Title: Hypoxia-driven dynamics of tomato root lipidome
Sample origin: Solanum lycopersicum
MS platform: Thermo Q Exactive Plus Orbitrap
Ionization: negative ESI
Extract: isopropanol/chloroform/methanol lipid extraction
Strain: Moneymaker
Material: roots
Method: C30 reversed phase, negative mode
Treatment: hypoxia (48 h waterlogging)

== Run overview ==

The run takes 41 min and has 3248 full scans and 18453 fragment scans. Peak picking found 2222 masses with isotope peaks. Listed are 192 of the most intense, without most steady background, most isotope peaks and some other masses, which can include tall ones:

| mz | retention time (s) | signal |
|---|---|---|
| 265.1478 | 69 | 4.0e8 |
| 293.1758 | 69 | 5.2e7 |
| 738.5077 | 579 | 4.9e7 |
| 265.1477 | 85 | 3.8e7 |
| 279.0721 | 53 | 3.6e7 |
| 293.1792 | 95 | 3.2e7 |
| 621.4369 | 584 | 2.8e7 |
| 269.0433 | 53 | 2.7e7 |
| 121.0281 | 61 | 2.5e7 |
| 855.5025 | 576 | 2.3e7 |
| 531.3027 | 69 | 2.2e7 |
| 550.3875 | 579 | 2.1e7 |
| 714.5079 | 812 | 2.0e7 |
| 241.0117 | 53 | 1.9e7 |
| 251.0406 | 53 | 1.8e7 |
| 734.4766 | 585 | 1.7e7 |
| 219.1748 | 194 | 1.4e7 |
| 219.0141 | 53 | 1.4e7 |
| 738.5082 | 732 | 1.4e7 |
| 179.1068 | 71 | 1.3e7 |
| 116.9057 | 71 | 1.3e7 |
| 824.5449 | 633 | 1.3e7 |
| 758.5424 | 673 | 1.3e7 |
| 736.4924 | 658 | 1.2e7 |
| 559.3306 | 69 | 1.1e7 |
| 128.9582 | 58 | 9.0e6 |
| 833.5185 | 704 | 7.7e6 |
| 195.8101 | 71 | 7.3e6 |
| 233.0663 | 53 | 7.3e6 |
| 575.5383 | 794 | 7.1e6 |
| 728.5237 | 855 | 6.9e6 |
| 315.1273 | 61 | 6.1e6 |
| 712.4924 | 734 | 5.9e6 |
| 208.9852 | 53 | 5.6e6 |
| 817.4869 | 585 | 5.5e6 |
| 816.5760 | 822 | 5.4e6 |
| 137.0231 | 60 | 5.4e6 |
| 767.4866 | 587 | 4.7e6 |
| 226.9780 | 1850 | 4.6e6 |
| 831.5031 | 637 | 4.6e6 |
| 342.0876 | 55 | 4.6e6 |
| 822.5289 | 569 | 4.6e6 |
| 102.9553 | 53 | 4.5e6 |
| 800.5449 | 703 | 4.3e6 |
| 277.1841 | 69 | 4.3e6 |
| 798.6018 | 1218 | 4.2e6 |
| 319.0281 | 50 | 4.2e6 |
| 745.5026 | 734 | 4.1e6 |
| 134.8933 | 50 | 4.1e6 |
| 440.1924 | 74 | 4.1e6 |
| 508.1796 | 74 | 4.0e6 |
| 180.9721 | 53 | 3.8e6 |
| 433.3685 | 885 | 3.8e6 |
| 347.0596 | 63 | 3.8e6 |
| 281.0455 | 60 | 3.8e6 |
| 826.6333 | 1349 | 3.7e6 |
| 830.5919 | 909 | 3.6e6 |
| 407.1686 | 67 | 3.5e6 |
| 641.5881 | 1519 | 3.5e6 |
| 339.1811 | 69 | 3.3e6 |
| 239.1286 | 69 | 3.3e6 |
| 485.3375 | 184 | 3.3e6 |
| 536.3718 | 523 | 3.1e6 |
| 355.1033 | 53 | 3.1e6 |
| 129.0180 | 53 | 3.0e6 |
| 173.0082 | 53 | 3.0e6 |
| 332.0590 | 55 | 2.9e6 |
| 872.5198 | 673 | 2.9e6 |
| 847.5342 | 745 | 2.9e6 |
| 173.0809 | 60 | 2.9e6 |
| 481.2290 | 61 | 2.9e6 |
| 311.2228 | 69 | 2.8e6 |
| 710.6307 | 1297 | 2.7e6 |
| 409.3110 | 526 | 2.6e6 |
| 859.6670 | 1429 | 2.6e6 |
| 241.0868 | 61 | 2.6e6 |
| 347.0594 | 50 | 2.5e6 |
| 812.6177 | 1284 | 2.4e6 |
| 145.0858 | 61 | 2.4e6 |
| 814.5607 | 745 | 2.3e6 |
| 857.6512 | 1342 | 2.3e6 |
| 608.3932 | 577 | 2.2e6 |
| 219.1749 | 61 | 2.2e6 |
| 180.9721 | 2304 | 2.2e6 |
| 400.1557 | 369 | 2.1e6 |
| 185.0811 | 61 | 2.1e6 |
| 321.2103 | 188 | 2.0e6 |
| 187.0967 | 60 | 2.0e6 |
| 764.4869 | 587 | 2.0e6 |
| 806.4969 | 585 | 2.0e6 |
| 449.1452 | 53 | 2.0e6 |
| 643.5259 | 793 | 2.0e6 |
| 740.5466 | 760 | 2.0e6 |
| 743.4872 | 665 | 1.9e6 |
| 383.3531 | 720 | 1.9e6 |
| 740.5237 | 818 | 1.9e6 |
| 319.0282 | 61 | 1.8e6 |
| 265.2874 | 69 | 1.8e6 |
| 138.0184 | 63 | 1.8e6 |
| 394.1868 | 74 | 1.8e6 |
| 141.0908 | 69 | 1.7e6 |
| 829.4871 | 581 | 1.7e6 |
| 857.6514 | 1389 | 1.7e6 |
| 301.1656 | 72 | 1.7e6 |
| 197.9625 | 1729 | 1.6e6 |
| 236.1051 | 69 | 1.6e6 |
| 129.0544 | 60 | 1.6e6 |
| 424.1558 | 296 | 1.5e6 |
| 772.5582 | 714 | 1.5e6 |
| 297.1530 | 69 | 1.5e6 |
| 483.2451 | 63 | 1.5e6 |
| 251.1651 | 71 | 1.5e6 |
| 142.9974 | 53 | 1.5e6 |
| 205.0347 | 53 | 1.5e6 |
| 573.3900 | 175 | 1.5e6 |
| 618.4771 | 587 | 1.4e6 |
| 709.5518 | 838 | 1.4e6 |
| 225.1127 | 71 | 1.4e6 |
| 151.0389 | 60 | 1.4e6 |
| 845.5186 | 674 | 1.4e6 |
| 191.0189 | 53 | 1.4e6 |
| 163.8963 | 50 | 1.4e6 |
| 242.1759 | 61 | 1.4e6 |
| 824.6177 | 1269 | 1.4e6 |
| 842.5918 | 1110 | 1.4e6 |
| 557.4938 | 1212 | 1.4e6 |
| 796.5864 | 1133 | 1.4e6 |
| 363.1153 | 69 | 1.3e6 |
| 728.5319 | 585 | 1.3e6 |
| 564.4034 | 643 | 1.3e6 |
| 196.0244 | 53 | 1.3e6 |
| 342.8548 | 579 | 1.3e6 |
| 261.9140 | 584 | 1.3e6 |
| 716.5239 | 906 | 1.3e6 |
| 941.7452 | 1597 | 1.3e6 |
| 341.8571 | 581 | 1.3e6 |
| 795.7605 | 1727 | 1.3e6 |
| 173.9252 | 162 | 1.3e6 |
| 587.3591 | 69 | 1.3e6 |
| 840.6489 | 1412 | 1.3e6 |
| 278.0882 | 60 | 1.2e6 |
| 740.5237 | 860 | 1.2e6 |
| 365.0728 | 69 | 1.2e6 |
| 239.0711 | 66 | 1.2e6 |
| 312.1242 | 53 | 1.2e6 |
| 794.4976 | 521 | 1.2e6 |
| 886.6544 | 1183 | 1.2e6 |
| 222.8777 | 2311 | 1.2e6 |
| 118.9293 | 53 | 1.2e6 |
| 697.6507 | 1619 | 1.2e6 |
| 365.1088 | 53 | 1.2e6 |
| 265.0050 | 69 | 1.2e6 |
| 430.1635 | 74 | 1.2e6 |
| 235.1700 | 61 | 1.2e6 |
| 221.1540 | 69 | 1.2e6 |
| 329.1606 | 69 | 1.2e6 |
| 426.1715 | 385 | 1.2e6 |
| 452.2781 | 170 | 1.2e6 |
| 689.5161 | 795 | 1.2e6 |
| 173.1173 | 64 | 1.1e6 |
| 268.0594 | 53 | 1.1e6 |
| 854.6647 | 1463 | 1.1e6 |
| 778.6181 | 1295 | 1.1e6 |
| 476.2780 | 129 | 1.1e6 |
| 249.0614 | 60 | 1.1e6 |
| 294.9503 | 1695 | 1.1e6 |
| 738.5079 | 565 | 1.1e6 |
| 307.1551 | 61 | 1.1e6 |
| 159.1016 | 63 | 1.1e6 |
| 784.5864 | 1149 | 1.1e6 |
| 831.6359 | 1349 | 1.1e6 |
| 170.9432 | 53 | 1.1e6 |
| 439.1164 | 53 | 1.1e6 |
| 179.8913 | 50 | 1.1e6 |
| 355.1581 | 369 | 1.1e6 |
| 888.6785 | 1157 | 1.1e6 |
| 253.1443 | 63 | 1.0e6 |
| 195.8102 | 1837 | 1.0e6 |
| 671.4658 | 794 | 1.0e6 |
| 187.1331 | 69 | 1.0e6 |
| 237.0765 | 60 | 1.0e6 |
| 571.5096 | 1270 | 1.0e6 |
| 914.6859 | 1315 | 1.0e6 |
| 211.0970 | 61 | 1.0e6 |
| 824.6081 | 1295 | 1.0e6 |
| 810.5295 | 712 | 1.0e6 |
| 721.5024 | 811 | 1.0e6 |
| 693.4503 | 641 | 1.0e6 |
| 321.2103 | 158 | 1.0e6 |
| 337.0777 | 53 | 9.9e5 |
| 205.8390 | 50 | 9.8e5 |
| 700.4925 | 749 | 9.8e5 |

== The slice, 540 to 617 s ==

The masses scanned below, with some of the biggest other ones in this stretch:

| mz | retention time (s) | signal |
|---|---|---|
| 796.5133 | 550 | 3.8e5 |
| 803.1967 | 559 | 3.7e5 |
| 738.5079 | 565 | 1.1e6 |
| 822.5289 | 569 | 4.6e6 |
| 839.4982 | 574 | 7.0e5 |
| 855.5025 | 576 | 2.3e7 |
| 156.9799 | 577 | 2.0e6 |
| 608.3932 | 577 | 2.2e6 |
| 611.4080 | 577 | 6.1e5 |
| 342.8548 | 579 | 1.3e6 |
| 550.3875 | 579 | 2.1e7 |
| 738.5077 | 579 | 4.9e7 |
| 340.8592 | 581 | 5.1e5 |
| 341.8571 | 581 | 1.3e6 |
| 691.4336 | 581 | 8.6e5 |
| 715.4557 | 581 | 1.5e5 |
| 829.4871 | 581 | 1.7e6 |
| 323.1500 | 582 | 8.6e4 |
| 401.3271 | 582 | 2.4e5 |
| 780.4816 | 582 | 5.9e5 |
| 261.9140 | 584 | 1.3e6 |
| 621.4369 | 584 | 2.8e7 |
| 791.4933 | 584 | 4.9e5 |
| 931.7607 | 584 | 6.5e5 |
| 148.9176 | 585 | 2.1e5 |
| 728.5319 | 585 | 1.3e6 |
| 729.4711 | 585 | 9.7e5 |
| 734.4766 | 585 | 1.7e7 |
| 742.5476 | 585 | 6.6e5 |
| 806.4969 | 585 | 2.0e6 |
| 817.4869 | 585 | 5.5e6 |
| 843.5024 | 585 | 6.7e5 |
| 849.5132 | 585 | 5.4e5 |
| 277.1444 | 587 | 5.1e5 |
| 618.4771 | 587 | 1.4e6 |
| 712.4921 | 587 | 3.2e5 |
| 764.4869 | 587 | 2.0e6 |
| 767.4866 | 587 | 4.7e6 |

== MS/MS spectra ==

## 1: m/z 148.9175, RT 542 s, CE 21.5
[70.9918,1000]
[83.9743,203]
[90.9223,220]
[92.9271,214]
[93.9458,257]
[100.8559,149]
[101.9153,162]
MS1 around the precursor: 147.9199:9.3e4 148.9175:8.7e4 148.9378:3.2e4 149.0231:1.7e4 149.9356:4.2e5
Reads as inorganic or metal-containing ion. This scan alone may not settle the call.

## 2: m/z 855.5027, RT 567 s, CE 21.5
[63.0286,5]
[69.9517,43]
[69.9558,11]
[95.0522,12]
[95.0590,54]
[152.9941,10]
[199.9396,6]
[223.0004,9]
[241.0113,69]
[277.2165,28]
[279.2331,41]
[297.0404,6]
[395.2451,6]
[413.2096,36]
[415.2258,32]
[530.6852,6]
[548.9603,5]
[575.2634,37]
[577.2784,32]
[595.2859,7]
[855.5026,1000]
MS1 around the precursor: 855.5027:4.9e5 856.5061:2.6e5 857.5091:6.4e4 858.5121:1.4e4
The fragments point to phosphatidylinositol: PI 18:2_18:3, C45H77O13P, [M-H]-.
Annotated peaks:
  223.0004 = C6H8O7P-
  241.0113 = C6H10O8P-
  277.2165 = C18H29O2-
  279.2331 = C18H31O2-
  297.0404 = C16H9O6-
  413.2096 = C21H34O6P-
  415.2258 = C21H36O6P-
  575.2634 = C27H44O11P-
  577.2784 = C27H46O11P-
  855.5026 = C45H76O13P- precursor

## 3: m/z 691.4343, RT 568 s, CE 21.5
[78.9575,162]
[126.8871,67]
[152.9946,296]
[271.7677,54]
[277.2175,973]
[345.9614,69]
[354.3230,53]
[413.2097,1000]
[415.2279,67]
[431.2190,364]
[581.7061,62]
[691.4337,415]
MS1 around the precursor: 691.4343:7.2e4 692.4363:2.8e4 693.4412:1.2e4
PA 18:3_18:3, C39H65O8P, [M-H]-; phosphatidic acid by its class-specific fragments.
Annotated peaks:
  277.2175 = C18H29O2-
  413.2097 = C21H34O6P-
  431.2190 = C21H36O7P-
  691.4337 = C39H64O8P- precursor

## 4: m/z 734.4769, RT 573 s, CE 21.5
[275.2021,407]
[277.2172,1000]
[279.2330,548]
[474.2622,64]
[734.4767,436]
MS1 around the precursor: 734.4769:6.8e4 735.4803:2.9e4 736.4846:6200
Lipid: PE 36:6 (C41H70NO8P, [M-H]-). Sum composition; the individual chains are not resolved.
Annotated peaks:
  275.2021 = C18H27O2-
  277.2172 = C18H29O2-
  279.2330 = C18H31O2-
  474.2622 = C23H41NO7P-
  734.4767 = C41H69NO8P- precursor

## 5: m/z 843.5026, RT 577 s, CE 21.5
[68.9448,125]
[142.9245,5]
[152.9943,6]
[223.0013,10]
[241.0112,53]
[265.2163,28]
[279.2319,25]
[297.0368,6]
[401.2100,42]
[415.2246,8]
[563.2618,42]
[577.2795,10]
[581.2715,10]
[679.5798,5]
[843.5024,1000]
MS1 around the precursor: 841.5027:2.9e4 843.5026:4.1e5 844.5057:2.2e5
phosphatidylinositol; PI 17:2_18:2; C44H77O13P; [M-H]-.
Annotated peaks:
  223.0013 = C6H8O7P-
  241.0112 = C6H10O8P-
  265.2163 = C17H29O2-
  279.2319 = C18H31O2-
  401.2100 = C20H34O6P-
  415.2246 = C21H36O6P-
  563.2618 = C26H44O11P-
  577.2795 = C27H46O11P-
  581.2715 = C26H46O12P-
  843.5024 = C44H76O13P- precursor

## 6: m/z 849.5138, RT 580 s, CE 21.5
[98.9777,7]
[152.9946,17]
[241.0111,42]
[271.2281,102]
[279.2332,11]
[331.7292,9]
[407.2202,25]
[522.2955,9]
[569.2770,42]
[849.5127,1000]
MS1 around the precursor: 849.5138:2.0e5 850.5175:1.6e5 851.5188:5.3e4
Ion C43H78O14P-, likely [M-H]- of C43H79O14P; structure open. Likely class: Glycerophospholipids.
Annotated peaks:
  241.0111 = C6H10O8P-
  271.2281 = C16H31O3-
  279.2332 = C18H31O2-
  407.2202 = C19H36O7P-
  849.5127 = C43H78O14P- precursor

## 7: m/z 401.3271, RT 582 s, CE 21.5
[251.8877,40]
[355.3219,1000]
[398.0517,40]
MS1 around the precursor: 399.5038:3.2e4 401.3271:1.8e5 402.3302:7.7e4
Composition C23H45O5-; not identified further.
Annotated peaks:
  355.3219 = C22H43O3- (CH2O2 lost)

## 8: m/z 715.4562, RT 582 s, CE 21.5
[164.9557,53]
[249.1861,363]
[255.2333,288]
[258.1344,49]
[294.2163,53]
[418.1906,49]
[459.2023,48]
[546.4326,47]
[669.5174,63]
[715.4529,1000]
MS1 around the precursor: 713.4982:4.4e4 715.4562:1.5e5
Tentative composition C38H68O10P-. Likely class: Glycerophospholipids.
Annotated peaks:
  249.1861 = C16H25O2-
  255.2333 = C16H31O2-
  715.4529 = C38H68O10P- precursor

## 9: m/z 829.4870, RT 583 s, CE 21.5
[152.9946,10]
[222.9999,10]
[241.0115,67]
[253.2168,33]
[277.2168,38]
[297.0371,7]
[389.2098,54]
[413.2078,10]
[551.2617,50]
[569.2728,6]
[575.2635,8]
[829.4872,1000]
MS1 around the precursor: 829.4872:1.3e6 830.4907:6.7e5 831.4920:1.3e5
[M-H]- of PI 16:1_18:3, C43H75O13P (rule-based lipid annotation). Double-bond positions are not determined.
Annotated peaks:
  241.0115 = C6H10O8P-
  253.2168 = C16H29O2-
  277.2168 = C18H29O2-
  297.0371 = C9H14O9P-
  389.2098 = C19H34O6P-
  551.2617 = C25H44O11P-
  569.2728 = C25H46O12P-
  575.2635 = C27H44O11P-
  829.4872 = C43H74O13P- precursor

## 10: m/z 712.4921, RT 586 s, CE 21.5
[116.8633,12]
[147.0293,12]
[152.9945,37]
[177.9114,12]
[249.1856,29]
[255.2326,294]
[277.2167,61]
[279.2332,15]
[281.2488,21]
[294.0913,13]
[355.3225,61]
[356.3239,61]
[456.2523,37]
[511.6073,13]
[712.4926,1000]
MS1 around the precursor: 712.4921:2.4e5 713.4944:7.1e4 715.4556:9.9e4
Lipid PE 34:3 (C39H72NO8P, [M-H]-); chains and positions are not fixed.
Annotated peaks:
  147.0293 = C5H7O5-
  249.1856 = C16H25O2-
  255.2326 = C16H31O2-
  277.2167 = C18H29O2-
  279.2332 = C18H31O2-
  281.2488 = C18H33O2-
  456.2523 = C23H39NO6P-
  712.4926 = C39H71NO8P- precursor

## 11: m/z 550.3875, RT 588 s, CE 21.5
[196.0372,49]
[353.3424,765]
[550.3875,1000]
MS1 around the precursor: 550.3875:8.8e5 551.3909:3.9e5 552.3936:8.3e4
Fragments are those of a lysophosphatidylethanolamine. Mass fits LPE 23:0, C28H58NO7P, as [M-H]-.
Annotated peaks:
  196.0372 = C5H11NO5P-
  353.3424 = C23H45O2-
  550.3875 = C28H57NO7P- precursor

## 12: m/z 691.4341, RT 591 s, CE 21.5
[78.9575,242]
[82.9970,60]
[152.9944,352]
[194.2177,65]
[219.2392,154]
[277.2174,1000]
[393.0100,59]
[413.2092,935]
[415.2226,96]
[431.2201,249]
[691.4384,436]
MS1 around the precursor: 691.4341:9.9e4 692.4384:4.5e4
PA 18:3_18:3, C39H65O8P, [M-H]-; phosphatidic acid by its class-specific fragments. Double-bond positions are not determined.
Annotated peaks:
  277.2174 = C18H29O2-
  413.2092 = C21H34O6P-
  431.2201 = C21H36O7P-
  691.4384 = C39H64O8P- precursor

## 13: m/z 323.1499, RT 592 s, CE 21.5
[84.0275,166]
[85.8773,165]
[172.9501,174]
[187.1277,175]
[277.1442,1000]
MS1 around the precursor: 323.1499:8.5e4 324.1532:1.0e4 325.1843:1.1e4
Composition C17H23O6-; not identified further.
Annotated peaks:
  277.1442 = C16H21O4- (CH2O2 lost)

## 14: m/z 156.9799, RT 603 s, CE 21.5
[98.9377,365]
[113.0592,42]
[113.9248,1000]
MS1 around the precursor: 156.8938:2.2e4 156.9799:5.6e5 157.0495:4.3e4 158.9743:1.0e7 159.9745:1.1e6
Reads as inorganic or metal-containing ion.

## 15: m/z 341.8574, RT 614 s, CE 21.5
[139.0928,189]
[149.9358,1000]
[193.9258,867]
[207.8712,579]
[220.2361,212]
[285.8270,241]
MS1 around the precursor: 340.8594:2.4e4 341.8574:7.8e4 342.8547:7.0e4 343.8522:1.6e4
Reads as inorganic or metal-containing ion. This scan alone may not settle the call.

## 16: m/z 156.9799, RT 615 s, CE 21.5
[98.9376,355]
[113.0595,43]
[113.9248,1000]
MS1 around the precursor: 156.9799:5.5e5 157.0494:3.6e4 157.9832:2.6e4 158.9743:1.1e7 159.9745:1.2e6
Reads as inorganic or metal-containing ion.

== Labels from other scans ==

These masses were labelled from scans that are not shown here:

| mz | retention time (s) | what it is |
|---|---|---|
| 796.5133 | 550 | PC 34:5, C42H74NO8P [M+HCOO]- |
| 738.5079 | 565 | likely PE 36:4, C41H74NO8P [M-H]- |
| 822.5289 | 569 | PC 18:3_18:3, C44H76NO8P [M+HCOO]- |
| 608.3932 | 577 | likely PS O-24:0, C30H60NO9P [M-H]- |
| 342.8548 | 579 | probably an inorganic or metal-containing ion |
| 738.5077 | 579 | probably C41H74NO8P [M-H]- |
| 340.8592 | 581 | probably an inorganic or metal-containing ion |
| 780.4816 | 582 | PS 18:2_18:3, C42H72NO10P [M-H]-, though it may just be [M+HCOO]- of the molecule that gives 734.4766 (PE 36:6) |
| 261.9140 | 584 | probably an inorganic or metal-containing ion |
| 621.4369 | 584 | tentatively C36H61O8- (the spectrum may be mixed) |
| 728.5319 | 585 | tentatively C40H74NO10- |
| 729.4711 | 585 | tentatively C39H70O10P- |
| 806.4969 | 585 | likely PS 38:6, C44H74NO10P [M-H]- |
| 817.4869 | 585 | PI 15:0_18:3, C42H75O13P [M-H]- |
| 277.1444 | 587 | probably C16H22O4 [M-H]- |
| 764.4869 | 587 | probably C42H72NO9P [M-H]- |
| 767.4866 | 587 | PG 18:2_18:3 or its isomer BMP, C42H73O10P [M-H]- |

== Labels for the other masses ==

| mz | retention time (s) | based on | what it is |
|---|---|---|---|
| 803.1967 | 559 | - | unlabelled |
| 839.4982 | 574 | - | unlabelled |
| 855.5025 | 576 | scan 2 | PI 18:2_18:3, C45H77O13P [M-H]- |
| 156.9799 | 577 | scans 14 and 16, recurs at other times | probably an inorganic or metal-containing ion (perhaps background, or a peak's tail) |
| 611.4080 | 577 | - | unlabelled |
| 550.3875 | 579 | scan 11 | LPE 23:0, C28H58NO7P [M-H]- |
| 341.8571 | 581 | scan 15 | probably an inorganic or metal-containing ion |
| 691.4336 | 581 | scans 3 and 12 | PA 18:3_18:3, C39H65O8P [M-H]- |
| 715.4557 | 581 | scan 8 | tentatively C38H68O10P- |
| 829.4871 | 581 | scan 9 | PI 16:1_18:3, C43H75O13P [M-H]- |
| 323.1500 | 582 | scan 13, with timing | probably [M+HCOO]- of the molecule that gives 277.1444 (C16H22O4) |
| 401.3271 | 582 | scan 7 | C23H45O5- |
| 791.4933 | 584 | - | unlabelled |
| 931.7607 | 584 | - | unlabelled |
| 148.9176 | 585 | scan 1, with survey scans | probably an isotope peak of 146.9205 |
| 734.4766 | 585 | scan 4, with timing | PE 36:6, C41H70NO8P [M-H]-, though it may just be [M+Na-2H]- of the molecule that gives 712.4921 (PE 34:3) |
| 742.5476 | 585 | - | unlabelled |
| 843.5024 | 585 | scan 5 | PI 17:2_18:2, C44H77O13P [M-H]- |
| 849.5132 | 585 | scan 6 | probably C43H79O14P [M-H]- |
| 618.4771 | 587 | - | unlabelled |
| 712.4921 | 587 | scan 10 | PE 34:3, C39H72NO8P [M-H]- |

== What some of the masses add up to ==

- At 587 s, 2 masses probably come from one molecule, C16H22O4: 277.1444 [M-H]- and 323.1500 [M+HCOO]-.